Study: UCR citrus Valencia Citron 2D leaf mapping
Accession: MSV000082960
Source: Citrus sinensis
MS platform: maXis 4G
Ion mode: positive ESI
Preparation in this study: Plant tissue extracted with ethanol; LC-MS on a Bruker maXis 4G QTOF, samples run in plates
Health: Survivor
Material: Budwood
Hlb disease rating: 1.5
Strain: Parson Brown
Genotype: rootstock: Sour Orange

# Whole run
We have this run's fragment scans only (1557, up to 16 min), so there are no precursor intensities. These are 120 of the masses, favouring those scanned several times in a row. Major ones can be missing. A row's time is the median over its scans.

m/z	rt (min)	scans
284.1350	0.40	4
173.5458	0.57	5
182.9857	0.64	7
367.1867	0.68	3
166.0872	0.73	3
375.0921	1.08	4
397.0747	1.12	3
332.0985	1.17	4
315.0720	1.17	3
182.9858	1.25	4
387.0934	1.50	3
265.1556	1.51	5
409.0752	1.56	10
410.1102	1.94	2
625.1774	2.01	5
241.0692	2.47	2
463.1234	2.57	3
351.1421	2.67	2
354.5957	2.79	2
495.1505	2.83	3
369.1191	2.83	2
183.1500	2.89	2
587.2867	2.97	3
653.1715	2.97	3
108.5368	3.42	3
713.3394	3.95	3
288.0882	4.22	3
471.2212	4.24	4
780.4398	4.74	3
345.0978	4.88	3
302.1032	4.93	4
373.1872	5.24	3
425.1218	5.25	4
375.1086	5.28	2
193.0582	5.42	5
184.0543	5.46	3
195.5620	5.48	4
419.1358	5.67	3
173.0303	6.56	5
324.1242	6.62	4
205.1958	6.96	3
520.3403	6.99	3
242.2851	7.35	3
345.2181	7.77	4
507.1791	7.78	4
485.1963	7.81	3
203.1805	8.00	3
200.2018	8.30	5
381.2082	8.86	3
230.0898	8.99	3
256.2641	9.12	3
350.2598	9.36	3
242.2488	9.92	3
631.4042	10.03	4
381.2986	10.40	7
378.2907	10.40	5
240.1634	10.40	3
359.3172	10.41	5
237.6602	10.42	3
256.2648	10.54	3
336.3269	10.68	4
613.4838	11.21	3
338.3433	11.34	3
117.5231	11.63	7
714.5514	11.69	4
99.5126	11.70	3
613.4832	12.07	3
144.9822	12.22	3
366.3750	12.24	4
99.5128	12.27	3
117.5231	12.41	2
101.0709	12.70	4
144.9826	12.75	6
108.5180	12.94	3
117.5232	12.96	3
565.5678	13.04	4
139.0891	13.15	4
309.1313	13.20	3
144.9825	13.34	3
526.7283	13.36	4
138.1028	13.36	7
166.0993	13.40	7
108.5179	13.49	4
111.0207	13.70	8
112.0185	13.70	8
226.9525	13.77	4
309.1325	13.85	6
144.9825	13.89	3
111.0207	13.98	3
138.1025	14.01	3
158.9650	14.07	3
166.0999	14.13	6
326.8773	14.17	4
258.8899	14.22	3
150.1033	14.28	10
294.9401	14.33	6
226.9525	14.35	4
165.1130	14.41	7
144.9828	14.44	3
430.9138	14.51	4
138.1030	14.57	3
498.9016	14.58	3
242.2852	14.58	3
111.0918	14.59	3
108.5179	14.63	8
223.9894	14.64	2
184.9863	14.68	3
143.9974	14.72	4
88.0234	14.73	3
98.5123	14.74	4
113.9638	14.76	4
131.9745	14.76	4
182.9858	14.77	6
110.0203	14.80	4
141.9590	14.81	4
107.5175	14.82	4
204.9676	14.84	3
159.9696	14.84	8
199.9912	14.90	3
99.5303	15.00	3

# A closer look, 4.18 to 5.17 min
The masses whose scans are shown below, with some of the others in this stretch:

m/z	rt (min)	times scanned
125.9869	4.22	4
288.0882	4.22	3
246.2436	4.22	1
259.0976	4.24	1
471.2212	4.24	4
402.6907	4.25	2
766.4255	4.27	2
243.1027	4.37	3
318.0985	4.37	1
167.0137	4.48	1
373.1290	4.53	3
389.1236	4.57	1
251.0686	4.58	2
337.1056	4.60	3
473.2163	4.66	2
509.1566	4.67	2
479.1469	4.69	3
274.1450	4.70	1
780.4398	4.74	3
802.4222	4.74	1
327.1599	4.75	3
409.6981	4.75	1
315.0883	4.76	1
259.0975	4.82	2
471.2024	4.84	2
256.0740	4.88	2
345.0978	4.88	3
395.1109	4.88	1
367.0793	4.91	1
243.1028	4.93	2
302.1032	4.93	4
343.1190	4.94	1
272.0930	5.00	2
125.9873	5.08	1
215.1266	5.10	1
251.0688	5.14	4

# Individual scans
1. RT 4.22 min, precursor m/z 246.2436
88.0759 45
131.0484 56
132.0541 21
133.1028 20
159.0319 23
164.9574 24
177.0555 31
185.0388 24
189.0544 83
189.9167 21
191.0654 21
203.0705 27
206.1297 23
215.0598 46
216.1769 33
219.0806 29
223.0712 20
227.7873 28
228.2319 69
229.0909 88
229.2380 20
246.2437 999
Tentative composition C14H32NO2+. This scan alone may not settle the call.

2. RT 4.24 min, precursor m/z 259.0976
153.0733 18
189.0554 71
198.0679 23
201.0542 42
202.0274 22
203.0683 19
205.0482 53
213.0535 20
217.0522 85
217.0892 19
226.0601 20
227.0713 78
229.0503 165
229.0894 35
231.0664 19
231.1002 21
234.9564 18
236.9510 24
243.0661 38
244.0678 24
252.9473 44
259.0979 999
Likely formula C15H14O4 ([M+H]+, ion C15H15O4+).
Possible structures for C15H14O4 [M+H]+ (probability): Xanthoxyletin, COc1c2c(cc3oc(=O)ccc13)OC(C)(C)C=C2: 24% | 5-Methoxyseselin, COc1cc2c(c3oc(=O)ccc13)C=CC(C)(C)O2: 7% | something else: 69%
Peaks: m/z 189.0554 C11H9O3+ (loss of C4H6O) | m/z 201.0542 C12H9O3+ (loss of C3H6O) | m/z 203.0683 C12H11O3+ (loss of C3H4O) | m/z 205.0482 C11H9O4+ (loss of C4H6) | m/z 213.0535 C13H9O3+ (loss of C2H6O) | m/z 227.0713 C14H11O3+ (loss of CH4O) | m/z 229.0503 C13H9O4+ (loss of C2H6) | m/z 231.0664 C13H11O4+ (loss of C2H4) | m/z 231.1002 C14H15O3+ (loss of CO) | m/z 243.0661 C14H11O4+ (loss of CH4) | m/z 259.0979 precursor

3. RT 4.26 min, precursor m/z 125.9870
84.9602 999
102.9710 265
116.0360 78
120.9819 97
Probably not a sample metabolite as such: calcium adduct ion, CaC3H4NO2+.

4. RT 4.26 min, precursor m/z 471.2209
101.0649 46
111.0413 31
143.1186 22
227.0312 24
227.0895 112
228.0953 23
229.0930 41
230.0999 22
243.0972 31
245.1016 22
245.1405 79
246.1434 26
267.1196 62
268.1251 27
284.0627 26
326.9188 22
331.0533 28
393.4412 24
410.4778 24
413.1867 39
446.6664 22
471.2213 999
The ion is C21H36NaO10+. This scan alone may not settle the call.

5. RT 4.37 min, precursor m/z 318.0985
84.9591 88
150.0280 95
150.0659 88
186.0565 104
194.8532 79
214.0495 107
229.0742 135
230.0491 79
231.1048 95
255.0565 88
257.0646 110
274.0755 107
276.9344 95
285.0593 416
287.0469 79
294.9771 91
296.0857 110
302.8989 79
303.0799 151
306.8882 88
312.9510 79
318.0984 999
Tentative composition C16H16NO6+.

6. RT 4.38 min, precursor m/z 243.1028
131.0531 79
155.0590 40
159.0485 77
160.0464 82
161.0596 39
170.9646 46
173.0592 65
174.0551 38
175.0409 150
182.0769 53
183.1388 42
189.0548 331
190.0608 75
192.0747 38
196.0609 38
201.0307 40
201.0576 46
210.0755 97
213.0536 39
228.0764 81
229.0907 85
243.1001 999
The ion is C15H15O3+.

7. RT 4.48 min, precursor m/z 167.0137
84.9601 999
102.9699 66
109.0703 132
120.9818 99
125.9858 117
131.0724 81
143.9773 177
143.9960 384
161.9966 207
Probably not a sample metabolite as such: manganese adduct ion, MnC6H10NO+.

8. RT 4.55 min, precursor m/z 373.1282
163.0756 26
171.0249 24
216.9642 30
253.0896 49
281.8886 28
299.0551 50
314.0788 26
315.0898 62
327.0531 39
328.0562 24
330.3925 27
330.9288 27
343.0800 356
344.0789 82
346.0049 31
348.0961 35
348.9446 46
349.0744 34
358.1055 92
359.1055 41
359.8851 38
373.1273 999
Likely formula C20H20O7 ([M+H]+, ion C20H21O7+).
Peaks: m/z 163.0756 C10H11O2+ | m/z 299.0551 C16H11O6+ (loss of C4H10O) | m/z 343.0800 C18H15O7+ (loss of C2H6) | m/z 373.1273 precursor

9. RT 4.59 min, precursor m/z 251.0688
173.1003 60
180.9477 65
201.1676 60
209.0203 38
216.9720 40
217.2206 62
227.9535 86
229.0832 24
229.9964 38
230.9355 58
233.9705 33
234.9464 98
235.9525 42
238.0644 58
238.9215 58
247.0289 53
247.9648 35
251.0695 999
The ion is C14H12NaO3+. Another ion of the same compound would help confirm this.

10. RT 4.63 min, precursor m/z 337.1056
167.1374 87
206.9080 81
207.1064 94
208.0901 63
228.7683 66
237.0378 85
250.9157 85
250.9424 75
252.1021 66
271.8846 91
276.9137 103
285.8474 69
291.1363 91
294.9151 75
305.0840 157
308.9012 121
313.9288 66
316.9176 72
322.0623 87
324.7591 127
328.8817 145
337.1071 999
Tentative composition C18H18NaO5+. Another ion of the same compound would help confirm this.

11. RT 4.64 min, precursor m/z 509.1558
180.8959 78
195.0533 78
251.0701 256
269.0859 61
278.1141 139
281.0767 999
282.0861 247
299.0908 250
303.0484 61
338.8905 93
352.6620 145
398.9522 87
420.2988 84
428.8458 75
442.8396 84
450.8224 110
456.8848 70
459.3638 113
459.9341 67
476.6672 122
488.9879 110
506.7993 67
Formula candidates: C26H25N2O9+, score 0.38. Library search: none.

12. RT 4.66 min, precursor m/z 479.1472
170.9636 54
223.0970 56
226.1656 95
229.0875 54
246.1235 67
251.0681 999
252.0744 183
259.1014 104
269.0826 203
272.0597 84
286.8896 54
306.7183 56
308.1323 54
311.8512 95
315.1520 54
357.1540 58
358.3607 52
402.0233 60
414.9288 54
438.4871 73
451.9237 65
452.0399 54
The ion is C28H24NaO6+. This scan alone may not settle the call.
Peaks: m/z 223.0970 C12H15O4+ | m/z 229.0875 C14H13O3+ | m/z 269.0826 C16H13O4+

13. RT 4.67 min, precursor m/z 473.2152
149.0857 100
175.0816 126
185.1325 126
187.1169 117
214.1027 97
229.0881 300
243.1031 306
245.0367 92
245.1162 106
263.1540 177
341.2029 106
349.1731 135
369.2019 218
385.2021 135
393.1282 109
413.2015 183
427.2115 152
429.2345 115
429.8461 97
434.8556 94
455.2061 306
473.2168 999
The ion is C26H33O8+. This scan alone may not settle the call.

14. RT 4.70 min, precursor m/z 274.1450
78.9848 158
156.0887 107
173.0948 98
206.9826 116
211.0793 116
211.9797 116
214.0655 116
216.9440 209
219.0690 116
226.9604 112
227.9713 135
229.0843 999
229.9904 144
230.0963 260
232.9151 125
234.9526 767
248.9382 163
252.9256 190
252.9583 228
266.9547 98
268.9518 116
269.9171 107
The ion is C16H20NO3+. This scan alone may not settle the call. Some main peaks are unassigned, so the spectrum may be mixed.

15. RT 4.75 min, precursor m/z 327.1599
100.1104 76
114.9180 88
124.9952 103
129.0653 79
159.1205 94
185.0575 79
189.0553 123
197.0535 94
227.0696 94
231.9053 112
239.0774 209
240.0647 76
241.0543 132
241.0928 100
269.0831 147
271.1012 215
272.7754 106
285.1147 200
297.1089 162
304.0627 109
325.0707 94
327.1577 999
Tentative composition C20H23O4+.

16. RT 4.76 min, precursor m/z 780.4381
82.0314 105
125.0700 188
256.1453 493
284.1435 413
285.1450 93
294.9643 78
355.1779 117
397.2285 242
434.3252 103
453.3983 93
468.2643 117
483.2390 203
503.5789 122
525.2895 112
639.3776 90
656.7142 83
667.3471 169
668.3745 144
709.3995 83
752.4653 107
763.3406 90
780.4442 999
Likely formula C39H57N9O8 ([M+H]+, ion C39H58N9O8+). Likely class: Carboxylic acids and derivatives. This scan alone may not settle the call.
Peaks: m/z 125.0700 C6H9N2O+ | m/z 667.3471 C34H47N6O8+ (loss of C5H11N3) | m/z 668.3745 C34H50N7O7+ (loss of C5H8N2O) | m/z 709.3995 C36H53N8O7+ (loss of C3H5NO) | m/z 780.4442 precursor

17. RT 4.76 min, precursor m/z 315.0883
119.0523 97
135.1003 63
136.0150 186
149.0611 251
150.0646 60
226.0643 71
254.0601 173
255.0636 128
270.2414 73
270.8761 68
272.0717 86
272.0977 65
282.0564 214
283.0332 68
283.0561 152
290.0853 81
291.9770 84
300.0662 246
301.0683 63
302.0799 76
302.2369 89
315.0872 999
Tentative composition C17H15O6+.

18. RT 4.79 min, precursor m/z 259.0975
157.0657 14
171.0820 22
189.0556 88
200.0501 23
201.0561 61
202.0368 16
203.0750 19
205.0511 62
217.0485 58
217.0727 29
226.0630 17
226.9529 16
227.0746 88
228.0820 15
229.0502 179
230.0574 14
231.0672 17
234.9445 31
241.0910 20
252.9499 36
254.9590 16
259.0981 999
Likely formula C15H14O4 ([M+H]+, ion C15H15O4+).
Peaks: m/z 157.0657 C11H9O+ (loss of C4H6O3) | m/z 189.0556 C11H9O3+ (loss of C4H6O) | m/z 201.0561 C12H9O3+ (loss of C3H6O) | m/z 205.0511 C11H9O4+ (loss of C4H6) | m/z 217.0485 C12H9O4+ (loss of C3H6) | m/z 229.0502 C13H9O4+ (loss of C2H6) | m/z 259.0981 precursor

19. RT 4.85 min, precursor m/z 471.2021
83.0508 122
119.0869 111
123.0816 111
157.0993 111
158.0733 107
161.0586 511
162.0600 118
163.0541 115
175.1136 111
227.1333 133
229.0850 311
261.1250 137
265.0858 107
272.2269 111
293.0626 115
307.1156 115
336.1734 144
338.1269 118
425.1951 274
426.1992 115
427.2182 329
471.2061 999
Losses from the precursor: CH2O2 to 425.1951. Small ions: 123.0816 C8H11O+. Formula: undetermined. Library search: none.

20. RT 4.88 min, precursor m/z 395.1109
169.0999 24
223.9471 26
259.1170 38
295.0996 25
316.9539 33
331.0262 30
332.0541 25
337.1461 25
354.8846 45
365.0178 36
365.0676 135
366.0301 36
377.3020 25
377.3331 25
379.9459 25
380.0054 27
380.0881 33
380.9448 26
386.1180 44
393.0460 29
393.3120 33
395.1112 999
The ion is C20H20NaO7+. This scan alone may not settle the call.

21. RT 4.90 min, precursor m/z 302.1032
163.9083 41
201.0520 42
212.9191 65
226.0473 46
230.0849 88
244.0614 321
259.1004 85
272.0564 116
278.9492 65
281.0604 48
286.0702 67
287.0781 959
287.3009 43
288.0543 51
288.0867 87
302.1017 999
Likely formula C16H15NO5 ([M+H]+, ion C16H16NO5+). This scan alone may not settle the call.
Peaks: m/z 244.0614 C13H10NO4+ (loss of C3H6O) | m/z 272.0564 C14H10NO5+ (loss of C2H6) | m/z 286.0702 C15H12NO5+ (loss of CH4) | m/z 288.0867 C15H14NO5+ (loss of CH2) | m/z 302.1017 precursor

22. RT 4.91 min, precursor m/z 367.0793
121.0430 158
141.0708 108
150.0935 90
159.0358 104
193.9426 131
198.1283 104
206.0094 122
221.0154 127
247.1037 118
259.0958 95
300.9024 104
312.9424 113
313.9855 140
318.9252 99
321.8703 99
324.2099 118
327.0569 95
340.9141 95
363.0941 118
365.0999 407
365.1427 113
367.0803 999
Tentative composition C18H16NaO7+. Another ion of the same compound would help confirm this. Some main peaks are unassigned, so the spectrum may be mixed.

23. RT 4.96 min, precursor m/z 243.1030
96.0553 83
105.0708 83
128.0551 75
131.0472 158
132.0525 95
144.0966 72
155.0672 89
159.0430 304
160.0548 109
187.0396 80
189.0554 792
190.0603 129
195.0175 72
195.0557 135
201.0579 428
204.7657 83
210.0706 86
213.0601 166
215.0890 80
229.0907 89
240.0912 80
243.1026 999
Tentative composition C15H15O3+.

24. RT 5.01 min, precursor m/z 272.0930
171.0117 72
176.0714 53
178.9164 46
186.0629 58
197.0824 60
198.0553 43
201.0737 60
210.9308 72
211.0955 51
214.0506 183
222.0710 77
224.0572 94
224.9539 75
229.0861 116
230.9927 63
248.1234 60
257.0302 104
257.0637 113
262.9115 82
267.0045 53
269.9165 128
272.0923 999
The ion is C15H14NO4+. This scan alone may not settle the call.

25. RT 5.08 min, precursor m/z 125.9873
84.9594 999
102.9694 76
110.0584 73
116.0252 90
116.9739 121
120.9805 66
Likely inorganic or metal-containing ion.

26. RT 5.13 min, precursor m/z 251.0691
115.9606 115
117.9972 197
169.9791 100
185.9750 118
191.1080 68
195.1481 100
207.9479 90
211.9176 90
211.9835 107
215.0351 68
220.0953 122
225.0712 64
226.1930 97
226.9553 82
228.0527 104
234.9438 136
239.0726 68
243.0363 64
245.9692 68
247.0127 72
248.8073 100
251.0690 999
Tentative composition C14H12NaO3+. Another ion of the same compound would help confirm this. Some main peaks are unassigned, so the spectrum may be mixed.

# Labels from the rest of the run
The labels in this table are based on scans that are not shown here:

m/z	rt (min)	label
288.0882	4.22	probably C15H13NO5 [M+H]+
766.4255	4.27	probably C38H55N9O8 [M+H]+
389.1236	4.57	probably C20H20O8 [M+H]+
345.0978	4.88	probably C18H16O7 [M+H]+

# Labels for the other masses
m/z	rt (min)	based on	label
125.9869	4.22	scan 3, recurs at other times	probably a calcium adduct ion (perhaps background, or a peak's tail)
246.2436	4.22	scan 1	tentatively C14H32NO2+
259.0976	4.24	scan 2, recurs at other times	probably C15H14O4 [M+H]+ (perhaps background, or a peak's tail)
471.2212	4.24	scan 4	probably C21H36NaO10+
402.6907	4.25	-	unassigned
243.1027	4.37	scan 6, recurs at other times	probably C15H15O3+ (perhaps background, or a peak's tail)
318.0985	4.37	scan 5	tentatively C16H16NO6+
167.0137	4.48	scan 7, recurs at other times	probably a manganese adduct ion (perhaps background, or a peak's tail)
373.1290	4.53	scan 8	probably C20H20O7 [M+H]+
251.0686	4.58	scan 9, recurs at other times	probably C14H12NaO3+ (perhaps background, or a peak's tail)
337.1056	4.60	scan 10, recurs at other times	tentatively C18H18NaO5+ (perhaps background, or a peak's tail)
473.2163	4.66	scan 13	probably C26H33O8+
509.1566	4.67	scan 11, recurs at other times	unassigned (perhaps background, or a peak's tail)
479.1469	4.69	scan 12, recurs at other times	probably C28H24NaO6+ (perhaps background, or a peak's tail)
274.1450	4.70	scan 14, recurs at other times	probably C16H20NO3+ (the spectrum may be mixed) (perhaps background, or a peak's tail)
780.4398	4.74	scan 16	probably C39H57N9O8 [M+H]+
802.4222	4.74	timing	probably [M+Na]+ of the molecule that gives 780.4398 (C39H57N9O8)
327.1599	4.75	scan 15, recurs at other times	tentatively C20H23O4+ (perhaps background, or a peak's tail)
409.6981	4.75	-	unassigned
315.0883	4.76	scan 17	tentatively C17H15O6+
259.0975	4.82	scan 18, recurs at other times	probably C15H14O4 [M+H]+ (perhaps background, or a peak's tail)
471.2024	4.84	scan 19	unassigned
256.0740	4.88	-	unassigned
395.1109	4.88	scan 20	probably C20H20NaO7+
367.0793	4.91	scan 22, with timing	probably [M+Na]+ of the molecule that gives 345.0978 (C18H16O7)
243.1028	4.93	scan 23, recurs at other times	tentatively C15H15O3+ (perhaps background, or a peak's tail)
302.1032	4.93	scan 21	probably C16H15NO5 [M+H]+
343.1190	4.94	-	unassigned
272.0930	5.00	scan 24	probably C15H14NO4+
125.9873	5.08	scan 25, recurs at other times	probably an inorganic or metal-containing ion (perhaps background, or a peak's tail)
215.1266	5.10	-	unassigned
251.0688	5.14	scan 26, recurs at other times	tentatively C14H12NaO3+ (the spectrum may be mixed) (perhaps background, or a peak's tail)

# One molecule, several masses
- At 4.74 min, 2 masses probably come from one molecule, C39H57N9O8: 780.4398 [M+H]+ and 802.4222 [M+Na]+.
- At 4.88 min, 2 masses probably come from one molecule, C18H16O7: 345.0978 [M+H]+ and 367.0793 [M+Na]+.